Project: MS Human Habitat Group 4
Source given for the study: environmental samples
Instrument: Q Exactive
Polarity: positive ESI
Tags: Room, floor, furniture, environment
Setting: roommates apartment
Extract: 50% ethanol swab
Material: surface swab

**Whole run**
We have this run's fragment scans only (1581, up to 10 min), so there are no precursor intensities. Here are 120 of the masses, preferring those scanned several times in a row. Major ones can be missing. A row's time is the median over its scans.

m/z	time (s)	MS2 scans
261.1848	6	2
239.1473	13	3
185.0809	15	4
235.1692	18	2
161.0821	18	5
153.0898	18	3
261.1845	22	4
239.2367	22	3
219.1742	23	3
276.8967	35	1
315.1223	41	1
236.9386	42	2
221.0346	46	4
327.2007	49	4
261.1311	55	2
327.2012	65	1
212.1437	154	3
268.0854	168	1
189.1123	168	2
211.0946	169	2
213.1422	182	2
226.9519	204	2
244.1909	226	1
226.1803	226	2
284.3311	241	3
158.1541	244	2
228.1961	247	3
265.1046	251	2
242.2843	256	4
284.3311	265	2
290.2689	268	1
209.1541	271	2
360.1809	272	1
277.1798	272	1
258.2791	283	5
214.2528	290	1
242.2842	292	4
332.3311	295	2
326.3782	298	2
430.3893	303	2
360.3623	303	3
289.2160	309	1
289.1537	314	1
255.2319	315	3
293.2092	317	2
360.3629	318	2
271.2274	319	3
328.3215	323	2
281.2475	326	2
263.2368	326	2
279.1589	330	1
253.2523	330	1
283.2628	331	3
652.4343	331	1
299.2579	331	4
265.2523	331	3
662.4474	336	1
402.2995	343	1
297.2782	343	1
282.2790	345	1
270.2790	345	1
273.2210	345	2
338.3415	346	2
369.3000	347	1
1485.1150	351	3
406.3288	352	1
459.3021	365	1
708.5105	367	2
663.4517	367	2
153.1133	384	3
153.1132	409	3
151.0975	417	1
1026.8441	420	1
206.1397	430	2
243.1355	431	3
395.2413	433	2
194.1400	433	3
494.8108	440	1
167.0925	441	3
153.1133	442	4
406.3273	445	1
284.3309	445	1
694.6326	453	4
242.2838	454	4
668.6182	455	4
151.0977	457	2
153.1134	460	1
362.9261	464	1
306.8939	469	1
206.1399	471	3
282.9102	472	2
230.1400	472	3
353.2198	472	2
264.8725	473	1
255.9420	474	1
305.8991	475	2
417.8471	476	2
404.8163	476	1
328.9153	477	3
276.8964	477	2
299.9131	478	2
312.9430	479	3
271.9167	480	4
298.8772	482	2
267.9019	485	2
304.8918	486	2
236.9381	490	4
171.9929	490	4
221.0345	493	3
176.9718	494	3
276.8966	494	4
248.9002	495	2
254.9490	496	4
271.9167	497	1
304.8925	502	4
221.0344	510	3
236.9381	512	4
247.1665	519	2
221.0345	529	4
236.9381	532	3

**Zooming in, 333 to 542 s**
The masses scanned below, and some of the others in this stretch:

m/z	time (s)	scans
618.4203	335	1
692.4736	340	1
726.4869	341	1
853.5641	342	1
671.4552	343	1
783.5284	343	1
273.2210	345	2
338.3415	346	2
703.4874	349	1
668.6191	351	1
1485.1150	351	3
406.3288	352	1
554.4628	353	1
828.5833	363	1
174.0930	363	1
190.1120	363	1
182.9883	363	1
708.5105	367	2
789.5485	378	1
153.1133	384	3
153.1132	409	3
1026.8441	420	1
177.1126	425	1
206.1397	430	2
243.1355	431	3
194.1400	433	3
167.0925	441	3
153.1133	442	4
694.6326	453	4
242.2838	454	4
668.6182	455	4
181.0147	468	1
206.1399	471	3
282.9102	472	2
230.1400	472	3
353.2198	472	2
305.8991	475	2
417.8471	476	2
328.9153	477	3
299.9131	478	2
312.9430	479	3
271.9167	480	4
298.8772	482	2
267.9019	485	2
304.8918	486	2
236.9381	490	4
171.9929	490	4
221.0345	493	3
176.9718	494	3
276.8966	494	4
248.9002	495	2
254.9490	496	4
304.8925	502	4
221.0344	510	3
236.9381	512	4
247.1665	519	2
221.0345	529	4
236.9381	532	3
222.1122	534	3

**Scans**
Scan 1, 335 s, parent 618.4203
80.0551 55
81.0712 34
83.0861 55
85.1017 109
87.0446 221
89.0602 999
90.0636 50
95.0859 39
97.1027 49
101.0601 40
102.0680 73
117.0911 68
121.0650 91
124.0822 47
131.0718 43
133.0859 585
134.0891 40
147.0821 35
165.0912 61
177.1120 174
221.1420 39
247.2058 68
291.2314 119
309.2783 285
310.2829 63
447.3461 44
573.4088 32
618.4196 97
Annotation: C32H60NO10+; most likely C32H56O10 as [M+NH4]+. No structure assigned.
Peaks: m/z 618.4196 precursor; m/z 247.2058 C17H27O+; m/z 177.1120 C8H17O4+; m/z 165.0912 C10H13O2+; m/z 133.0859 C6H13O3+; m/z 121.0650 C8H9O+; m/z 117.0911 C6H13O2+; m/z 101.0601 C5H9O2+; m/z 89.0602 C4H9O2+; m/z 87.0446 C4H7O2+; m/z 85.1017 C6H13+; m/z 83.0861 C6H11+

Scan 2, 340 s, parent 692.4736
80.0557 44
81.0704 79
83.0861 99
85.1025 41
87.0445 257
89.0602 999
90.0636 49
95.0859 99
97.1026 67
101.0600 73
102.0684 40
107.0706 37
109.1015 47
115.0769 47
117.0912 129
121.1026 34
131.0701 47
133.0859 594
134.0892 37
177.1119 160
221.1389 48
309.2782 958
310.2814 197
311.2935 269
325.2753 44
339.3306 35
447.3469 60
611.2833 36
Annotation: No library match. No formula scored well. Low-mass fragments fit 101.0600 C5H9O2+, 95.0859 C7H11+, 89.0602 C4H9O2+, 87.0445 C4H7O2+, 83.0861 C6H11+, 81.0704 C6H9+. Commonly read as 89.0602 (polyethylene glycol unit), though other structures fit.

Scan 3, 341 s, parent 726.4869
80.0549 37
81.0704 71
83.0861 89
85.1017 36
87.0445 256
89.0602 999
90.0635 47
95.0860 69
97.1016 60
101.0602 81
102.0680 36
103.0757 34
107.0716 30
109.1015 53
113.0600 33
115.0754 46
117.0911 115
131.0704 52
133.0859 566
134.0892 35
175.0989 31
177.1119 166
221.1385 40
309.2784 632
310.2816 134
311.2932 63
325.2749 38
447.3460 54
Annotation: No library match. No formula scored well. Low-mass fragments fit 109.1015 C8H13+, 101.0602 C5H9O2+, 97.1016 C7H13+, 95.0860 C7H11+, 89.0602 C4H9O2+, 87.0445 C4H7O2+, 83.0861 C6H11+, 81.0704 C6H9+. Commonly read as 89.0602 (polyethylene glycol unit), though other structures fit.

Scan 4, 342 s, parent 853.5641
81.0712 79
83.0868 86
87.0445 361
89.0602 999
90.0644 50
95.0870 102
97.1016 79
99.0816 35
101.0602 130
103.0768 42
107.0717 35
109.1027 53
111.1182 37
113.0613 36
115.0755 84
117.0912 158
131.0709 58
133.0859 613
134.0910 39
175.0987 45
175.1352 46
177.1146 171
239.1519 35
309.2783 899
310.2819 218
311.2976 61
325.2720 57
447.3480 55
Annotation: Tentative composition C42H86KO14+. This ion alone may not settle the call.
Peaks: m/z 447.3480 C28H47O4+; m/z 133.0859 C6H13O3+; m/z 131.0709 C6H11O3+; m/z 117.0912 C6H13O2+; m/z 115.0755 C6H11O2+; m/z 101.0602 C5H9O2+; m/z 97.1016 C7H13+; m/z 89.0602 C4H9O2+; m/z 87.0445 C4H7O2+

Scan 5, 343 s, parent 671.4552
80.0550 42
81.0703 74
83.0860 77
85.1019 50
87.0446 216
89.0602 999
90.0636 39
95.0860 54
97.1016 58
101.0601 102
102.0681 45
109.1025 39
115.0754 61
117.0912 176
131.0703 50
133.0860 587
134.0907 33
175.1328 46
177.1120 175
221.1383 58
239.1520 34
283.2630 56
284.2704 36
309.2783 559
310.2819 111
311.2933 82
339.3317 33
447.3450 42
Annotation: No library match. No formula scored well. Low-mass fragments fit 101.0601 C5H9O2+, 97.1016 C7H13+, 95.0860 C7H11+, 89.0602 C4H9O2+, 87.0446 C4H7O2+, 83.0860 C6H11+, 81.0703 C6H9+. Commonly read as 89.0602 (polyethylene glycol unit), though other structures fit.

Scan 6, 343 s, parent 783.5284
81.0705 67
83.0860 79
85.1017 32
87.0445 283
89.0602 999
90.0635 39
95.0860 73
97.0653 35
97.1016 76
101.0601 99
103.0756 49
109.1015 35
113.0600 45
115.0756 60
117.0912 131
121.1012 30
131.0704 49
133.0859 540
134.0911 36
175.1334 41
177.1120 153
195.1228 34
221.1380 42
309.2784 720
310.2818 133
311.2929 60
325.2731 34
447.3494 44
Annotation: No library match. No formula scored well. Low-mass fragments fit 115.0756 C6H11O2+, 101.0601 C5H9O2+, 97.1016 C7H13+, 95.0860 C7H11+, 89.0602 C4H9O2+, 87.0445 C4H7O2+, 83.0860 C6H11+, 81.0705 C6H9+. Commonly read as 89.0602 (polyethylene glycol unit), though other structures fit.

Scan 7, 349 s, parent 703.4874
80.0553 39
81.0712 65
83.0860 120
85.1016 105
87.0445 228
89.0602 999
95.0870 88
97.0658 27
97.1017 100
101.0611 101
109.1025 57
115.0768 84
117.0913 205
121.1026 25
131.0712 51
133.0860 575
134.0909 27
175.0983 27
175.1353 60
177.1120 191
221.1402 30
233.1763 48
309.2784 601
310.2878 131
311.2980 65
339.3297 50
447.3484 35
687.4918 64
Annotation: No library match. No formula scored well. Low-mass fragments fit 131.0712 C6H11O3+, 117.0913 C6H13O2+, 97.1017 C7H13+, 89.0602 C4H9O2+, 87.0445 C4H7O2+, 85.1016 C6H13+, 83.0860 C6H11+. Commonly read as 89.0602 (polyethylene glycol unit), though other structures fit.

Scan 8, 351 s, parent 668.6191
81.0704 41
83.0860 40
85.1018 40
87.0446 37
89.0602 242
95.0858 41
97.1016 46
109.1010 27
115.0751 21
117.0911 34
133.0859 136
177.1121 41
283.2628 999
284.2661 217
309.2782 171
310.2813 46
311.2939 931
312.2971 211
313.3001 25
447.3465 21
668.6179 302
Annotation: Composition C41H82NO5+; not identified further.

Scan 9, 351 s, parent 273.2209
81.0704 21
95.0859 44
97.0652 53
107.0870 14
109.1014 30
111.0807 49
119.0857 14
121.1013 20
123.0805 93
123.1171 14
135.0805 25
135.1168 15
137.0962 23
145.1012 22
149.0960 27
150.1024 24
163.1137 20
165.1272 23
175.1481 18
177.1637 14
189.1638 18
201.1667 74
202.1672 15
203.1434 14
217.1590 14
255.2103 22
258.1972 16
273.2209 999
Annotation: C19H29O+; most likely C19H28O as [M+H]+. No structure assigned.
Peaks: m/z 273.2209 precursor; m/z 217.1590 C15H21O+; m/z 203.1434 C14H19O+; m/z 189.1638 C14H21+; m/z 177.1637 C13H21+; m/z 175.1481 C13H19+; m/z 165.1272 C11H17O+; m/z 149.0960 C10H13O+; m/z 145.1012 C11H13+; m/z 137.0962 C9H13O+; m/z 135.1168 C10H15+; m/z 135.0805 C9H11O+; m/z 123.1171 C9H15+; m/z 123.0805 C8H11O+; m/z 121.1013 C9H13+; m/z 119.0857 C9H11+; m/z 111.0807 C7H11O+; m/z 109.1014 C8H13+; m/z 97.0652 C6H9O+; m/z 95.0859 C7H11+; m/z 81.0704 C6H9+

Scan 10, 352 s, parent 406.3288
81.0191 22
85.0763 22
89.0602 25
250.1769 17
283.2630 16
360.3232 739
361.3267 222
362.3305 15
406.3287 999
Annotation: C23H45NNaO3+; most likely C23H45NO3 as [M+Na]+. No structure assigned. This ion alone may not settle the call.
Peaks: m/z 406.3287 precursor; m/z 360.3232 C22H43NNaO+

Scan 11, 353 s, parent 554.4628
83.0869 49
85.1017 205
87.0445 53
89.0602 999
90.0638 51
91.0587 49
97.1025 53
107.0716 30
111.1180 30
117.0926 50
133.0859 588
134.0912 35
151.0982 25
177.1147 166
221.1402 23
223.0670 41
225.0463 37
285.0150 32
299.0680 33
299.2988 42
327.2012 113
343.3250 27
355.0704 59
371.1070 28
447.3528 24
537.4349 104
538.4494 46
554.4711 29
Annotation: C29H64NO8+; most likely C29H60O8 as [M+NH4]+. No structure assigned.
Ranked candidates for C29H60O8 [M+NH4]+: CCCCCCCCCCCCCCCOCCOCCOCCOCCOCCOCCOCCO (48%); not listed (52%)
Peaks: m/z 554.4711 precursor; m/z 327.2012 C14H31O8+; m/z 87.0445 C4H7O2+; m/z 85.1017 C6H13+

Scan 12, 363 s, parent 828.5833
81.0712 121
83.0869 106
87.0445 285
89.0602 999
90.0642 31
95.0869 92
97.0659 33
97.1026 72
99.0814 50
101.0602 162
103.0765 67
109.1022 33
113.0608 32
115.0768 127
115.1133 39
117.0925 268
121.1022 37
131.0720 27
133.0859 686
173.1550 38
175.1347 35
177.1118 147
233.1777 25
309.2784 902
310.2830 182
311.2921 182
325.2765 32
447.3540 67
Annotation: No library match. No formula scored well. Low-mass fragments fit 101.0602 C5H9O2+, 89.0602 C4H9O2+, 87.0445 C4H7O2+. Commonly read as 89.0602 (polyethylene glycol unit), though other structures fit.

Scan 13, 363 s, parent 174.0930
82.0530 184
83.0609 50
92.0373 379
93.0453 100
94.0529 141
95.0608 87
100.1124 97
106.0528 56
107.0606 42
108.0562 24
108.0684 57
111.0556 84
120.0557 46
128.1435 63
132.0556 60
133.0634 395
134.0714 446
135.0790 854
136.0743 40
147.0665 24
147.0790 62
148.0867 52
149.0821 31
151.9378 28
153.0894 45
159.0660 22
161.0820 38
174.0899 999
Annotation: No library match. No formula scored well. Low-mass fragments fit 100.1124 C6H14N+.

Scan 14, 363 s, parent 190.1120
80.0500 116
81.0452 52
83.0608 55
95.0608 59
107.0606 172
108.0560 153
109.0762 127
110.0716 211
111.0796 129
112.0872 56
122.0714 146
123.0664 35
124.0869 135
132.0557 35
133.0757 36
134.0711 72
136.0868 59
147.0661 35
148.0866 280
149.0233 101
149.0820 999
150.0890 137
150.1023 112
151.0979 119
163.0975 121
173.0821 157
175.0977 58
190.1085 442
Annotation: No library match. No formula scored well. Low-mass fragments fit 112.0872 C5H10N3+, 83.0608 C4H7N2+.

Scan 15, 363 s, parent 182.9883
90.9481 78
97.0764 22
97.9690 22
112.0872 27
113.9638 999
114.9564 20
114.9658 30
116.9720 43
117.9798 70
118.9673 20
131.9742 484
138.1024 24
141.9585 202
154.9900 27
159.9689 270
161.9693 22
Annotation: Likely inorganic or metal-containing ion.

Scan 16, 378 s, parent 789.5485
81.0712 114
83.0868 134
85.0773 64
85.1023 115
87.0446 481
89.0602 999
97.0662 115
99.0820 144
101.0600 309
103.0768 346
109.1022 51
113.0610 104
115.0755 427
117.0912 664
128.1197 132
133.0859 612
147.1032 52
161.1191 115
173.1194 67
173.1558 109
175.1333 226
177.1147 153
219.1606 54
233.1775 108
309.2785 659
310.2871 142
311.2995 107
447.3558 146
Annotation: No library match. No formula scored well. Low-mass fragments fit 109.1022 C8H13+, 101.0600 C5H9O2+, 89.0602 C4H9O2+, 87.0446 C4H7O2+. Commonly read as 89.0602 (polyethylene glycol unit), though other structures fit.

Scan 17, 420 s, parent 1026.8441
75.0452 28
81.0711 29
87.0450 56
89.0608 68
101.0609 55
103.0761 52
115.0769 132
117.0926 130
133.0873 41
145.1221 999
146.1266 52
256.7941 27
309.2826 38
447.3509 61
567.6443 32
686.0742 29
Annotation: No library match. No formula scored well. Low-mass fragments fit 103.0761 C5H11O2+, 87.0450 C4H7O2+.

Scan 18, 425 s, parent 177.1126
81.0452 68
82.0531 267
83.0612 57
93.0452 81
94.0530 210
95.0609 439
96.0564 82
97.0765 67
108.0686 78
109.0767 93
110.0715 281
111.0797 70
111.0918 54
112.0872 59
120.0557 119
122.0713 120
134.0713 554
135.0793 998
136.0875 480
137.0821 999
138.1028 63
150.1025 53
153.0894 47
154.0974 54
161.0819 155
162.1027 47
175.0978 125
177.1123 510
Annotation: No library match. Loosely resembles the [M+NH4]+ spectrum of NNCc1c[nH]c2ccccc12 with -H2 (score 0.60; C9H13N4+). Formula candidates: C9H13N4+, score 0.88. Under C9H13N4+: peaks explained: 161.0819 C8H9N4+, 150.1025 C8H12N3+, 138.1028 C7H12N3+, 137.0821 C6H9N4+, 136.0875 C7H10N3+, 134.0713 C7H8N3+, 122.0713 C6H8N3+, 120.0557 C6H6N3+, 112.0872 C5H10N3+, 111.0918 C6H11N2+, 110.0715 C5H8N3+, 109.0767 C6H9N2+, 97.0765 C5H9N2+, 96.0564 C4H6N3+, 95.0609 C5H7N2+, 93.0452 C5H5N2+, 83.0612 C4H7N2+, 81.0452 C4H5N2+.

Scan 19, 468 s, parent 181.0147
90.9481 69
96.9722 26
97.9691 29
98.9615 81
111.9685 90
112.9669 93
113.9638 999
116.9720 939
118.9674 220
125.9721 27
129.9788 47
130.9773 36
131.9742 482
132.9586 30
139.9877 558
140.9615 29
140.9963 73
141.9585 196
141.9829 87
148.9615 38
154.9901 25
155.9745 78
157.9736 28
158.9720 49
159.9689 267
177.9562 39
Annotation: Likely inorganic or metal-containing ion.

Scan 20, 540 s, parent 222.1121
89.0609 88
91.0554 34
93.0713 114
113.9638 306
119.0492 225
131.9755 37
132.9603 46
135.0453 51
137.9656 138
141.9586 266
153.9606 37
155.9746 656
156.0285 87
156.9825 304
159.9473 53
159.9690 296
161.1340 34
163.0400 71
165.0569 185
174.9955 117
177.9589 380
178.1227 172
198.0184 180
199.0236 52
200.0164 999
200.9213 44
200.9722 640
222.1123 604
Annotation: Tentative composition C12H16NO3+. This spectrum alone may not be enough to confirm it. Much of the strong signal is not assigned to this ion.

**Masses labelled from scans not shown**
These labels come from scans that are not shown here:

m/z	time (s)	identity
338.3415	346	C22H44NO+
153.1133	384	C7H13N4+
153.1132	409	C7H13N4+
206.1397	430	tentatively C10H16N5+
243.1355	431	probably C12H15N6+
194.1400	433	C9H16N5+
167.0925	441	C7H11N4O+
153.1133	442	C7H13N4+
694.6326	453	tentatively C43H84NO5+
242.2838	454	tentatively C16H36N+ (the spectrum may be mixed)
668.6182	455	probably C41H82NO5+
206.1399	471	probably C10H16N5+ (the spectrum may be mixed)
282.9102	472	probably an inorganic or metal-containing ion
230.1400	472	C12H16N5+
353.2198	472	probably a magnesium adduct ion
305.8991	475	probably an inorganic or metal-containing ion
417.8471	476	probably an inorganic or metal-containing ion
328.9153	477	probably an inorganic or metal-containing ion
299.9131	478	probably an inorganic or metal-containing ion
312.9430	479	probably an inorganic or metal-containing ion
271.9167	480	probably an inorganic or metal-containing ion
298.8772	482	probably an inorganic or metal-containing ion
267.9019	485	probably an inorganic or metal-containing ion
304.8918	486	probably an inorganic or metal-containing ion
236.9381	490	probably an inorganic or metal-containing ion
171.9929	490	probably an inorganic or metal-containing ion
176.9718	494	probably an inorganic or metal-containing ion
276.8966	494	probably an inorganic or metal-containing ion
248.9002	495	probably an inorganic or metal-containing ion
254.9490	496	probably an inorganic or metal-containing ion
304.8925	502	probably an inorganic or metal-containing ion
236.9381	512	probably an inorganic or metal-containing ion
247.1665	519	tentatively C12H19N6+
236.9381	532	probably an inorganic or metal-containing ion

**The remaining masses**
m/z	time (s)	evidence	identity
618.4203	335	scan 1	probably C32H56O10 [M+NH4]+
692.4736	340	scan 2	unknown
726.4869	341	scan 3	unknown
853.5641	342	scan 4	tentatively C42H86KO14+
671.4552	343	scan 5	unknown
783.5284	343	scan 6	unknown
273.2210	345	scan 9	probably C19H28O [M+H]+
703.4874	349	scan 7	unknown
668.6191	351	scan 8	probably C41H82NO5+
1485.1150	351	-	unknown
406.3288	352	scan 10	probably C23H45NO3 [M+Na]+
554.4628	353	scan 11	probably C29H60O8 [M+NH4]+, in a PEG-type series, so probably a contaminant
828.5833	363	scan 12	unknown
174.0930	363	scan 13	unknown
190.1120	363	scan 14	unknown
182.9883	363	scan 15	probably an inorganic or metal-containing ion
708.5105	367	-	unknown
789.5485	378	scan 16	unknown
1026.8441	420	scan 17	unknown
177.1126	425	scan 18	unknown
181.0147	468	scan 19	probably an inorganic or metal-containing ion
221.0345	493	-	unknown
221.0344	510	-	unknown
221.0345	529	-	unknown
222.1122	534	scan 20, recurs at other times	tentatively C12H16NO3+ (the spectrum may be mixed) (perhaps background, or a peak's tail)